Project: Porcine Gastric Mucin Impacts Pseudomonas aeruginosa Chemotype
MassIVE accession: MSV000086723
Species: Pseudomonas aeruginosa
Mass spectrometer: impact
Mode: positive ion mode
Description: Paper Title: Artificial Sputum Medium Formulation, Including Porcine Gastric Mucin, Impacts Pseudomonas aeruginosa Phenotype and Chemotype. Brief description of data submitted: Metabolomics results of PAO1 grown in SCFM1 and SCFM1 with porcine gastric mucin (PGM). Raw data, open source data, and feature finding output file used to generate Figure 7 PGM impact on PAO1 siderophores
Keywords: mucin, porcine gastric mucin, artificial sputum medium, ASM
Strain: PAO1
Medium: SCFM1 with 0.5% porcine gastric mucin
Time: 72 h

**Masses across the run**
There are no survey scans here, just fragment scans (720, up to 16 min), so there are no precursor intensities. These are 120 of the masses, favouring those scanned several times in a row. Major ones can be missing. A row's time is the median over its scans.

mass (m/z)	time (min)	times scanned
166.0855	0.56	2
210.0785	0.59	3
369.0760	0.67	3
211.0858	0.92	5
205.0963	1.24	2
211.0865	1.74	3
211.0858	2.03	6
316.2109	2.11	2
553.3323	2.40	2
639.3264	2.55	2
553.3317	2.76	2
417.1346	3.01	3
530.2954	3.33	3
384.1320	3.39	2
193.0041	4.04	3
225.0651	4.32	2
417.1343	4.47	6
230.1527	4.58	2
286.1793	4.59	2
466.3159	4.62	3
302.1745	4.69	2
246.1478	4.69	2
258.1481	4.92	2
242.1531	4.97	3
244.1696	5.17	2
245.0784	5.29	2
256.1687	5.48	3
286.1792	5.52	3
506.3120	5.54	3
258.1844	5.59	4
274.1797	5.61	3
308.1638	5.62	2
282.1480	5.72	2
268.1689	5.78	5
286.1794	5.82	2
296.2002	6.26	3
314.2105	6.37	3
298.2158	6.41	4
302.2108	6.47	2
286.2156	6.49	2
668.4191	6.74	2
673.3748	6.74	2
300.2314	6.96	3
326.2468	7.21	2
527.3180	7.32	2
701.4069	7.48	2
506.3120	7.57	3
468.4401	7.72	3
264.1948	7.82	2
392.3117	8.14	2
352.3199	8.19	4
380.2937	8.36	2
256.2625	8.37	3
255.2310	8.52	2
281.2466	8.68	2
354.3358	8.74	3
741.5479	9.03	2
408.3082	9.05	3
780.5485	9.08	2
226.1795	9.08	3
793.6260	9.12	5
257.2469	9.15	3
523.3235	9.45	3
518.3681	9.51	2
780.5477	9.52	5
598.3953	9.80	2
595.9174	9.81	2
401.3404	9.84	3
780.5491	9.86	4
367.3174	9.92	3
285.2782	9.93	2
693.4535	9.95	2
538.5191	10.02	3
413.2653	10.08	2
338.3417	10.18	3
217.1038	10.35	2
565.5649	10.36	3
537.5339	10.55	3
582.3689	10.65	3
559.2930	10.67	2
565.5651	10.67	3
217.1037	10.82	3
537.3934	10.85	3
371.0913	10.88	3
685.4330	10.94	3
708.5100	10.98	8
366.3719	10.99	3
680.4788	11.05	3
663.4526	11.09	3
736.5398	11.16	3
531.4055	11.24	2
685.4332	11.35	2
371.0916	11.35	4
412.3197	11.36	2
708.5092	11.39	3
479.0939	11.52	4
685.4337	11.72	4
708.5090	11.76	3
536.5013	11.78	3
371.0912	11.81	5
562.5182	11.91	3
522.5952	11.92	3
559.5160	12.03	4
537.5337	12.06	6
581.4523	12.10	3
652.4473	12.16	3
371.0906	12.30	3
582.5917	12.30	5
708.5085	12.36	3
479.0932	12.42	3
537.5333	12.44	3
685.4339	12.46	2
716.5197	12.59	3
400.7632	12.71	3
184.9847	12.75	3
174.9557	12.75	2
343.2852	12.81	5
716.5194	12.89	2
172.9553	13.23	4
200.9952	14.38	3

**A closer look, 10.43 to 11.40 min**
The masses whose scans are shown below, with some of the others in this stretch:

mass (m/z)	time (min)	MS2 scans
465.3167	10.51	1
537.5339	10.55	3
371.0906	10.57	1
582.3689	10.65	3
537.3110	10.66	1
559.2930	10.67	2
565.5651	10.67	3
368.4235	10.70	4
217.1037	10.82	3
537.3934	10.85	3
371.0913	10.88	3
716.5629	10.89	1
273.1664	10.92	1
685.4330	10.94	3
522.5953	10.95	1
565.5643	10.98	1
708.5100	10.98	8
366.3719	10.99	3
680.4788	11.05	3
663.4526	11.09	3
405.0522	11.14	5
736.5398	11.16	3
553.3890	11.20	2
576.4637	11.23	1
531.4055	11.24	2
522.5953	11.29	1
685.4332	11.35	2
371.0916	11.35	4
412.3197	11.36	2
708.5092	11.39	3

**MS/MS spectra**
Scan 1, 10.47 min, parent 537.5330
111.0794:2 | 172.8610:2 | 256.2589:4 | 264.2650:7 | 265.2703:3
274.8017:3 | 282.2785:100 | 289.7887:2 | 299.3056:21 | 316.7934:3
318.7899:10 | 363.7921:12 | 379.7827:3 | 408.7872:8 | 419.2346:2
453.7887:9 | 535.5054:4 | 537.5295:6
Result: [M+H]+ of C34H68N2O2; a weak lead is N-[2-(hexadecanoylamino)ethyl]hexadecanamide, CCCCCCCCCCCCCCCC(=O)NCCNC(=O)CCCCCCCCCCCCCCC or something close to it.
Structure candidates for C34H68N2O2 [M+H]+, most likely first: 0.32 N-[2-(hexadecanoylamino)ethyl]hexadecanamide, CCCCCCCCCCCCCCCC(=O)NCCNC(=O)CCCCCCCCCCCCCCC | 0.05 18-(hexadecanoylamino)octadecanamide, CCCCCCCCCCCCCCCC(=O)NCCCCCCCCCCCCCCCCCC(N)=O | 0.04 N-[1-(hexadecanoylamino)ethyl]hexadecanamide, CCCCCCCCCCCCCCCC(=O)NC(C)NC(=O)CCCCCCCCCCCCCCC | 0.03 2-pentyl-N-[2-(2-pentylundecanoylamino)ethyl]undecanamide, CCCCCCCCCC(CCCCC)C(=O)NCCNC(=O)C(CCCCC)CCCCCCCCC | 0.56 other
Assigned peaks: 282.2785 = C18H36NO+ | 299.3056 = C18H39N2O+ | 537.5295 = C34H69N2O2+ precursor

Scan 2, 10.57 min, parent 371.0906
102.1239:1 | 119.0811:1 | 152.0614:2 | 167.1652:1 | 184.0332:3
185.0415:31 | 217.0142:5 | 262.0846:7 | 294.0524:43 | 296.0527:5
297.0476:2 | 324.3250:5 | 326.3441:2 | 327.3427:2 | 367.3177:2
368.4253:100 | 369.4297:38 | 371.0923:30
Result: Best ion formula, uncertain: C24H19S2+. Much of the strong signal is not assigned to this ion.

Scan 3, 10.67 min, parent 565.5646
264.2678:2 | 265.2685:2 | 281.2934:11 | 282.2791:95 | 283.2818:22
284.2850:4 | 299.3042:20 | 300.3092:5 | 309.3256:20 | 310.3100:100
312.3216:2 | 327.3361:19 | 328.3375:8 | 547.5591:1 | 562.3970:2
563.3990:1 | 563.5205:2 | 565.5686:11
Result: [M+H]+ of C36H72N2O2; probably N-[2-(hexadecanoylamino)ethyl]octadecanamide, CCCCCCCCCCCCCCCCCC(=O)NCCNC(=O)CCCCCCCCCCCCCCC or a near isomer.
Assigned peaks: 281.2934 = C18H37N2+ | 282.2791 = C18H36NO+ | 299.3042 = C18H39N2O+ | 309.3256 = C20H41N2+ | 310.3100 = C20H40NO+ | 327.3361 = C20H43N2O+ | 565.5686 = C36H73N2O2+ precursor

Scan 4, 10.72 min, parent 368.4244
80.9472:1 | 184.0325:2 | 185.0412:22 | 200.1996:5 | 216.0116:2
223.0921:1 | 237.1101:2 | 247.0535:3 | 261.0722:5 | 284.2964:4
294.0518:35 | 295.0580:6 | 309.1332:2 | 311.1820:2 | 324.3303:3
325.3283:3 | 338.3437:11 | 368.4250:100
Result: Best ion formula, uncertain: C25H54N+. A better scan would help confirm this.

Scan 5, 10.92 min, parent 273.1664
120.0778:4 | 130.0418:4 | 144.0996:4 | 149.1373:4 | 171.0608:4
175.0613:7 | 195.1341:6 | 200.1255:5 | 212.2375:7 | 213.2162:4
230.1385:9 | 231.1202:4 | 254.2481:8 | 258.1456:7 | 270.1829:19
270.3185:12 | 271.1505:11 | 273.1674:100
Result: Precursor loses C3H6 to 231.1202.

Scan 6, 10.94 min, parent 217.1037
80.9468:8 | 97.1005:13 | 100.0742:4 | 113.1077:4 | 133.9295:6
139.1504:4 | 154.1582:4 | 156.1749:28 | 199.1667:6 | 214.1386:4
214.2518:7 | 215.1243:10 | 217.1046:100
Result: Unknown.

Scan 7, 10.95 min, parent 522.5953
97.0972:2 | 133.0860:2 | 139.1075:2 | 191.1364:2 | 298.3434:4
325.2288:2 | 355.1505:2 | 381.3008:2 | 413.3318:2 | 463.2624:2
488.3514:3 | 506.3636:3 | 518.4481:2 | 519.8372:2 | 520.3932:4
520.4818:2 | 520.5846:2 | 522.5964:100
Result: Best ion formula, uncertain: C36H76N+.

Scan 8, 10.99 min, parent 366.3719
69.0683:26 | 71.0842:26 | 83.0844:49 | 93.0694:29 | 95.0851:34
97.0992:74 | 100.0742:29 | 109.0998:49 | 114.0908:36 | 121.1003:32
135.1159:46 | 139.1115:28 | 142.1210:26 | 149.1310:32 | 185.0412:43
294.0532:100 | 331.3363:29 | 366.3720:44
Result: The ion is C24H48NO+.
Assigned peaks: 71.0842 = C5H11+ | 83.0844 = C6H11+ | 93.0694 = C7H9+ | 95.0851 = C7H11+ | 100.0742 = C5H10NO+ | 109.0998 = C8H13+ | 114.0908 = C6H12NO+ | 121.1003 = C9H13+ | 135.1159 = C10H15+ | 139.1115 = C9H15O+ | 142.1210 = C8H16NO+ | 149.1310 = C11H17+ | 331.3363 = C24H43+ (H2O + NH3 lost) | 366.3720 = C24H48NO+ precursor

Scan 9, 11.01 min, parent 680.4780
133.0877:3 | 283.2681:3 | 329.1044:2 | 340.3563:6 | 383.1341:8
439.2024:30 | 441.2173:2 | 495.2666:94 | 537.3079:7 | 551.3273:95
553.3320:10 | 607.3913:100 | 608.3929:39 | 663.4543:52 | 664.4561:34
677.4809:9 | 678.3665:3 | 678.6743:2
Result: Likely Tris(2,4-di-tert-butylphenyl)phosphate, CC(C)(C)c1ccc(OP(=O)(Oc2ccc(C(C)(C)C)cc2C(C)(C)C)Oc2ccc(C(C)(C)C)cc2C(C)(C)C)c(C(C)(C)C)c1 (C42H63O4P, [M+NH4]+).
Structure candidates for C42H63O4P [M+NH4]+, most likely first: 0.77 Tris(2,4-di-tert-butylphenyl)phosphate, CC(C)(C)c1ccc(OP(=O)(Oc2ccc(C(C)(C)C)cc2C(C)(C)C)Oc2ccc(C(C)(C)C)cc2C(C)(C)C)c(C(C)(C)C)c1 | 0.23 other
Assigned peaks: 340.3563 = C22H46NO+ | 439.2024 = C26H32O4P+ | 495.2666 = C30H40O4P+ | 537.3079 = C33H46O4P+ | 551.3273 = C34H48O4P+ | 607.3913 = C38H56O4P+ (C4H11N lost) | 663.4543 = C42H64O4P+ (NH3 lost) | 664.4561 = C42H65O4P+•

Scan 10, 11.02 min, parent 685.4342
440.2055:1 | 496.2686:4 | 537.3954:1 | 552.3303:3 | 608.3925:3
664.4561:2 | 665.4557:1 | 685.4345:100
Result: Likely formula C42H63O4P ([M+Na]+, ion C42H63NaO4P+).
Assigned peaks: 440.2055 = C24H34NaO4P+• | 685.4345 = C42H63NaO4P+ precursor

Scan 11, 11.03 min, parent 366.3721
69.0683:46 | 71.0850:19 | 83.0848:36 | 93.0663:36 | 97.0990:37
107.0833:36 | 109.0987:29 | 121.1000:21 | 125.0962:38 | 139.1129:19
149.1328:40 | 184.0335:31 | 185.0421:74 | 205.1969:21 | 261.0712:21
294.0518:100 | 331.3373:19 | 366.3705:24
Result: Best ion formula, uncertain: C24H48NO+. A better scan would help confirm this. Much of the strong signal is not assigned to this ion.

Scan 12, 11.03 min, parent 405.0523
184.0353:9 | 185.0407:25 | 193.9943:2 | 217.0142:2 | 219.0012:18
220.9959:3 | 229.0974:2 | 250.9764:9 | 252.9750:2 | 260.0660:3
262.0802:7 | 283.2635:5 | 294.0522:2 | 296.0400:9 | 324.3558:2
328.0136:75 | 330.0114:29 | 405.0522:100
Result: Likely formula C24H18ClS2 ([M]+, ion C24H18ClS2+).
Structure candidates for C24H18ClS2 [M]+, most likely first: 0.18 Clc1ccc(Sc2ccc([S+](c3ccccc3)c3ccccc3)cc2)cc1 (in silico) | 0.08 (4-chlorophenyl)-phenyl-(4-phenylsulfanylphenyl)sulfanium, Clc1ccc([S+](c2ccccc2)c2ccc(Sc3ccccc3)cc2)cc1 | 0.74 other
Assigned peaks: 185.0407 = C12H9S+ | 219.0012 = C12H8ClS+ | 296.0400 = C18H13ClS+• | 328.0136 = C18H13ClS2+• | 405.0522 = C24H18ClS2+ precursor

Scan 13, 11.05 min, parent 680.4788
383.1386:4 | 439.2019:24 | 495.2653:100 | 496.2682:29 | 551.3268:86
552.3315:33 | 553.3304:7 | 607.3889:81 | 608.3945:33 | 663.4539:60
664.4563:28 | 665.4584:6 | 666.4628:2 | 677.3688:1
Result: Likely Tris(2,4-di-tert-butylphenyl)phosphate, CC(C)(C)c1ccc(OP(=O)(Oc2ccc(C(C)(C)C)cc2C(C)(C)C)Oc2ccc(C(C)(C)C)cc2C(C)(C)C)c(C(C)(C)C)c1 (C42H63O4P, [M+NH4]+).
Structure candidates for C42H63O4P [M+NH4]+, most likely first: 0.80 Tris(2,4-di-tert-butylphenyl)phosphate, CC(C)(C)c1ccc(OP(=O)(Oc2ccc(C(C)(C)C)cc2C(C)(C)C)Oc2ccc(C(C)(C)C)cc2C(C)(C)C)c(C(C)(C)C)c1 | 0.20 other
Assigned peaks: 383.1386 = C22H24O4P+ | 439.2019 = C26H32O4P+ | 495.2653 = C30H40O4P+ | 551.3268 = C34H48O4P+ | 607.3889 = C38H56O4P+ (C4H11N lost) | 663.4539 = C42H64O4P+ (NH3 lost)

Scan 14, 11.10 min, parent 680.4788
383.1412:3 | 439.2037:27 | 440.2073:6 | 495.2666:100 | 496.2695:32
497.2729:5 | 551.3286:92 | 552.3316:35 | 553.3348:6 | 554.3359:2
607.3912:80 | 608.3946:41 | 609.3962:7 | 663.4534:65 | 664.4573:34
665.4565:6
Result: Likely Tris(2,4-di-tert-butylphenyl)phosphate, CC(C)(C)c1ccc(OP(=O)(Oc2ccc(C(C)(C)C)cc2C(C)(C)C)Oc2ccc(C(C)(C)C)cc2C(C)(C)C)c(C(C)(C)C)c1 (C42H63O4P, [M+NH4]+).
Structure candidates for C42H63O4P [M+NH4]+, most likely first: 0.80 Tris(2,4-di-tert-butylphenyl)phosphate, CC(C)(C)c1ccc(OP(=O)(Oc2ccc(C(C)(C)C)cc2C(C)(C)C)Oc2ccc(C(C)(C)C)cc2C(C)(C)C)c(C(C)(C)C)c1 | 0.20 other
Assigned peaks: 439.2037 = C26H32O4P+ | 495.2666 = C30H40O4P+ | 551.3286 = C34H48O4P+ | 607.3912 = C38H56O4P+ (C4H11N lost) | 608.3946 = C38H57O4P+• | 663.4534 = C42H64O4P+ (NH3 lost) | 664.4573 = C42H65O4P+•

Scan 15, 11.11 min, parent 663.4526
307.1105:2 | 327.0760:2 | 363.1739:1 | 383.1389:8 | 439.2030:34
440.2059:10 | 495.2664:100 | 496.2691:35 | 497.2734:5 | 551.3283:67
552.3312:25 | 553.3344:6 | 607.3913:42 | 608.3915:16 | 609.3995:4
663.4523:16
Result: Comes out with scan 9, and together they fit one molecule, C42H63O4P, as [M+NH4]+ there and [M+H]+ here. C42H63O4P, seen as [M+H]+. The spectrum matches Tris(2,4-di-tert-butylphenyl)phosphate, CC(C)(C)c1ccc(OP(=O)(Oc2ccc(C(C)(C)C)cc2C(C)(C)C)Oc2ccc(C(C)(C)C)cc2C(C)(C)C)c(C(C)(C)C)c1 (MSI level 2).
Assigned peaks: 327.0760 = C18H16O4P+ | 383.1389 = C22H24O4P+ | 439.2030 = C26H32O4P+ | 495.2664 = C30H40O4P+ | 551.3283 = C34H48O4P+ | 607.3913 = C38H56O4P+ (C4H8 lost) | 663.4523 = C42H64O4P+ precursor

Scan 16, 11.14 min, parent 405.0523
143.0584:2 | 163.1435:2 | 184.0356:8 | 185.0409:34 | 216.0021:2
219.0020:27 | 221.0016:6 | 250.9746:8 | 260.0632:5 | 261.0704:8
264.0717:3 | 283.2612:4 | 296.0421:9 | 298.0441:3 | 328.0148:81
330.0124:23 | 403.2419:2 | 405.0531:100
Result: Likely formula C24H18ClS2 ([M]+, ion C24H18ClS2+).
Structure candidates for C24H18ClS2 [M]+, most likely first: 0.18 Clc1ccc(Sc2ccc([S+](c3ccccc3)c3ccccc3)cc2)cc1 (in silico) | 0.08 (4-chlorophenyl)-phenyl-(4-phenylsulfanylphenyl)sulfanium, Clc1ccc([S+](c2ccccc2)c2ccc(Sc3ccccc3)cc2)cc1 | 0.74 other
Assigned peaks: 185.0409 = C12H9S+ | 219.0020 = C12H8ClS+ | 250.9746 = C12H8ClS2+ | 296.0421 = C18H13ClS+• | 328.0148 = C18H13ClS2+• | 405.0531 = C24H18ClS2+ precursor

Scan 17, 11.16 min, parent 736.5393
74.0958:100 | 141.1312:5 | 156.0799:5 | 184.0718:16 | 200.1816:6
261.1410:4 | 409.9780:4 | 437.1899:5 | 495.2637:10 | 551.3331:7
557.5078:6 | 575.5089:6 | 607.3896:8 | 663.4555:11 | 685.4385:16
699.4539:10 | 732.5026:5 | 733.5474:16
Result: By mass alone: 156.0799 C11H10N+, 74.0958 C4H12N+.

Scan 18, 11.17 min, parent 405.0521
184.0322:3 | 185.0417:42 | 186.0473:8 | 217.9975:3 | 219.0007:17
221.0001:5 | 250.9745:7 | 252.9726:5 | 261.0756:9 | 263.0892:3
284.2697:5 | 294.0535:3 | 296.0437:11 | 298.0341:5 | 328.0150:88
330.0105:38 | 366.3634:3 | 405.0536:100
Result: Likely formula C24H18ClS2 ([M]+, ion C24H18ClS2+).

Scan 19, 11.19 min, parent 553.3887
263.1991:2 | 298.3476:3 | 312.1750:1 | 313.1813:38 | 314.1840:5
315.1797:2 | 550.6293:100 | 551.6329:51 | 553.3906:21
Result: Best ion formula, uncertain: C30H58NaO5S+. Another ion of the same compound would help confirm this. Much of the strong signal is not assigned to this ion.

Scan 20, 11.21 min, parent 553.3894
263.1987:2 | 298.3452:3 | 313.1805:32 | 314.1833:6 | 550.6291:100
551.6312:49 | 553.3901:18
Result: Best ion formula, uncertain: C30H58NaO5S+. Another ion of the same compound would help confirm this. Much of the strong signal is not assigned to this ion.

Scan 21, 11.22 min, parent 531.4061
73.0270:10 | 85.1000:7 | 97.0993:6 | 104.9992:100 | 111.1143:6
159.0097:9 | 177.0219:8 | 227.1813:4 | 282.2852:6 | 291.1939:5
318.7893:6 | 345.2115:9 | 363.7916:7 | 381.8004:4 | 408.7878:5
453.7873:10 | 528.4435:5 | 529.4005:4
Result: [M+H]+ of C30H58O5S; probably CCCCCCCCCCCCOC(=O)CCSCCC(=O)OCCCCCCC(O)CCCCC or a near isomer. A better scan would help confirm this.
Assigned peaks: 85.1000 = C6H13+ | 104.9992 = C3H5O2S+ | 159.0097 = C6H7O3S+ | 177.0219 = C6H9O4S+ | 291.1939 = C18H27O3+

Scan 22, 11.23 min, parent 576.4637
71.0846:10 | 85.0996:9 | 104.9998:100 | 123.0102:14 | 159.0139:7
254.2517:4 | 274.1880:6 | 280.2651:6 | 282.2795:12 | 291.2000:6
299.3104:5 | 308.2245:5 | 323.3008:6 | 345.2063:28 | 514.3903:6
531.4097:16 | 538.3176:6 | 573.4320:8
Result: Best ion formula, uncertain: C32H66NO5S+.
Assigned peaks: 71.0846 = C5H11+ | 104.9998 = C3H5O2S+ | 123.0102 = C3H7O3S+ | 282.2795 = C18H36NO+ | 308.2245 = C15H34NO3S+ | 514.3903 = C29H56NO4S+

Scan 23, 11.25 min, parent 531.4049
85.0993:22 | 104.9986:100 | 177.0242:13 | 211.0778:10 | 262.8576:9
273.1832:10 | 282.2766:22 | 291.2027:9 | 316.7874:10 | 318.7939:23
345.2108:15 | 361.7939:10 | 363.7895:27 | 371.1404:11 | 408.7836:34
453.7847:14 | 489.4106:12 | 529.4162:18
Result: Best ion formula, uncertain: C30H59O5S+. Much of the strong signal is not assigned to this ion.

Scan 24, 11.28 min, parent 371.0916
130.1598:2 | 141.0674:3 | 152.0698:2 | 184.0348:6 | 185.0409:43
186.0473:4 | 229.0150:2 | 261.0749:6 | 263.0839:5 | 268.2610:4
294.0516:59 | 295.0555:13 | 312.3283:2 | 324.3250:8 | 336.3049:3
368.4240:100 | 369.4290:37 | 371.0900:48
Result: Best ion formula, uncertain: C24H19S2+.

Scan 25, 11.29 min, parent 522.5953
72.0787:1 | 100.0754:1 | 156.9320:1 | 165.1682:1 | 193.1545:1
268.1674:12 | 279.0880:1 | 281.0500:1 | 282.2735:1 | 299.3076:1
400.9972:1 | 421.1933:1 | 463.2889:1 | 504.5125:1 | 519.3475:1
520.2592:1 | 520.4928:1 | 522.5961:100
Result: Best ion formula, uncertain: C36H76N+.

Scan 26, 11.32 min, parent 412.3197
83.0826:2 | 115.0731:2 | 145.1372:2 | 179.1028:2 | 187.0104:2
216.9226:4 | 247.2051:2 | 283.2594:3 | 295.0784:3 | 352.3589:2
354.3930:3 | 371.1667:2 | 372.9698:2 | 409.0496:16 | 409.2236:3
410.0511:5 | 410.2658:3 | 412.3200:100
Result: Best ion formula, uncertain: C27H42NO2+.

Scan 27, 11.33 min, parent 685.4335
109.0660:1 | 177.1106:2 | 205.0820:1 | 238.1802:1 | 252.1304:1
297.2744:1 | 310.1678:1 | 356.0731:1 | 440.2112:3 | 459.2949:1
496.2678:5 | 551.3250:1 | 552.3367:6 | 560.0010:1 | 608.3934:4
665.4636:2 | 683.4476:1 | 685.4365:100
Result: Best ion formula, uncertain: C42H63NaO4P+. Another ion of the same compound would help confirm this.

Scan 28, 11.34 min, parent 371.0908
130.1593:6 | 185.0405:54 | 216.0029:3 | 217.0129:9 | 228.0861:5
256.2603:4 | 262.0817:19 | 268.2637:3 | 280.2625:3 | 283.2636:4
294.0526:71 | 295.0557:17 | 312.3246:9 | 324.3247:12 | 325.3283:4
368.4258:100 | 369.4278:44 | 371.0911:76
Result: Best ion formula, uncertain: C24H19S2+.

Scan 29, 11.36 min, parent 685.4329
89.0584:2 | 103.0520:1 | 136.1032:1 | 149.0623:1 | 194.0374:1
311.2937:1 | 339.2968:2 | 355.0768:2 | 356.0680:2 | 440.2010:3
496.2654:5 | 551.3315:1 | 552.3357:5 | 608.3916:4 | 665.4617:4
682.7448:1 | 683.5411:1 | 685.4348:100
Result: Best ion formula, uncertain: C42H63NaO4P+. Another ion of the same compound would help confirm this.

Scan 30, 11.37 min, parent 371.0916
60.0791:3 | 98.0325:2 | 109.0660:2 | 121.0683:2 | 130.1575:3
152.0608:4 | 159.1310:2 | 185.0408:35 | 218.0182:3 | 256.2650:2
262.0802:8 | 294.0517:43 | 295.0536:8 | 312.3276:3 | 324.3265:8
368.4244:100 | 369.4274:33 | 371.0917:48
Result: Best ion formula, uncertain: C24H19S2+. Much of the strong signal is not assigned to this ion.

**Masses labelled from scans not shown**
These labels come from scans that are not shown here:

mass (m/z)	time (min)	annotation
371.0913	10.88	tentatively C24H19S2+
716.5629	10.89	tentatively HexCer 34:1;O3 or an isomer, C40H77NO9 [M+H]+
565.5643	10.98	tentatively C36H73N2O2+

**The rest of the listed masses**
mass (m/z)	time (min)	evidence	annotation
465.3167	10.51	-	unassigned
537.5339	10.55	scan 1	tentatively N-[2-(hexadecanoylamino)ethyl]hexadecanamide or an isomer, C34H68N2O2 [M+H]+, usually a lab contaminant
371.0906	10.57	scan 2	tentatively C24H19S2+ (the spectrum may be mixed)
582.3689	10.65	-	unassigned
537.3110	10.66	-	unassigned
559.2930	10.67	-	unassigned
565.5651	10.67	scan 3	likely N-[2-(hexadecanoylamino)ethyl]octadecanamide or an isomer, C36H72N2O2 [M+H]+, usually a lab contaminant
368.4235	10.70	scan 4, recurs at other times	tentatively C25H54N+ (perhaps background, or a peak's tail)
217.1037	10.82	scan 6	unassigned
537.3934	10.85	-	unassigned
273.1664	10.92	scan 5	unassigned
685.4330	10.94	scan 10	probably C42H63O4P [M+Na]+
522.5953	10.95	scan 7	tentatively C36H76N+
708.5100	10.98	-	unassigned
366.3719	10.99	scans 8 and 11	C24H48NO+
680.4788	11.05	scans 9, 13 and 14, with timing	probably [M+NH4]+ of the molecule that gives 663.4526 (putatively Tris(2,4-di-tert-butylphenyl)phosphate), usually a lab contaminant
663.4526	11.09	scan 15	putatively Tris(2,4-di-tert-butylphenyl)phosphate, C42H63O4P [M+H]+, usually a lab contaminant
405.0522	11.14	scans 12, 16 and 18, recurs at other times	probably C24H18ClS2 [M]+ (perhaps background, or a peak's tail)
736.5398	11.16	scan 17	unassigned
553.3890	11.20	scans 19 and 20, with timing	probably [M+Na]+ of the molecule that gives 531.4055 (likely CCCCCCCCCCCCOC(=O)CCSCCC(=O)OCCCCCCC(O)CCCCC or an isomer), usually a lab contaminant
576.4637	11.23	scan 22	tentatively C32H66NO5S+
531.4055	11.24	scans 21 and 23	likely CCCCCCCCCCCCOC(=O)CCSCCC(=O)OCCCCCCC(O)CCCCC or an isomer, C30H58O5S [M+H]+, usually a lab contaminant
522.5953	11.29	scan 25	tentatively C36H76N+
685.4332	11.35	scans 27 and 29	tentatively C42H63NaO4P+
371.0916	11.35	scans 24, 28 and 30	tentatively C24H19S2+
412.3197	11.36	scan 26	tentatively C27H42NO2+
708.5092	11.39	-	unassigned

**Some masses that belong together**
- At 11.09 min, 2 masses probably come from one molecule, putatively Tris(2,4-di-tert-butylphenyl)phosphate (C42H63O4P), usually a lab contaminant: 663.4526 [M+H]+ and 680.4788 [M+NH4]+.
- At 11.24 min, 2 masses probably come from one molecule, likely CCCCCCCCCCCCOC(=O)CCSCCC(=O)OCCCCCCC(O)CCCCC or an isomer (C30H58O5S), usually a lab contaminant: 531.4055 [M+H]+ and 553.3890 [M+Na]+.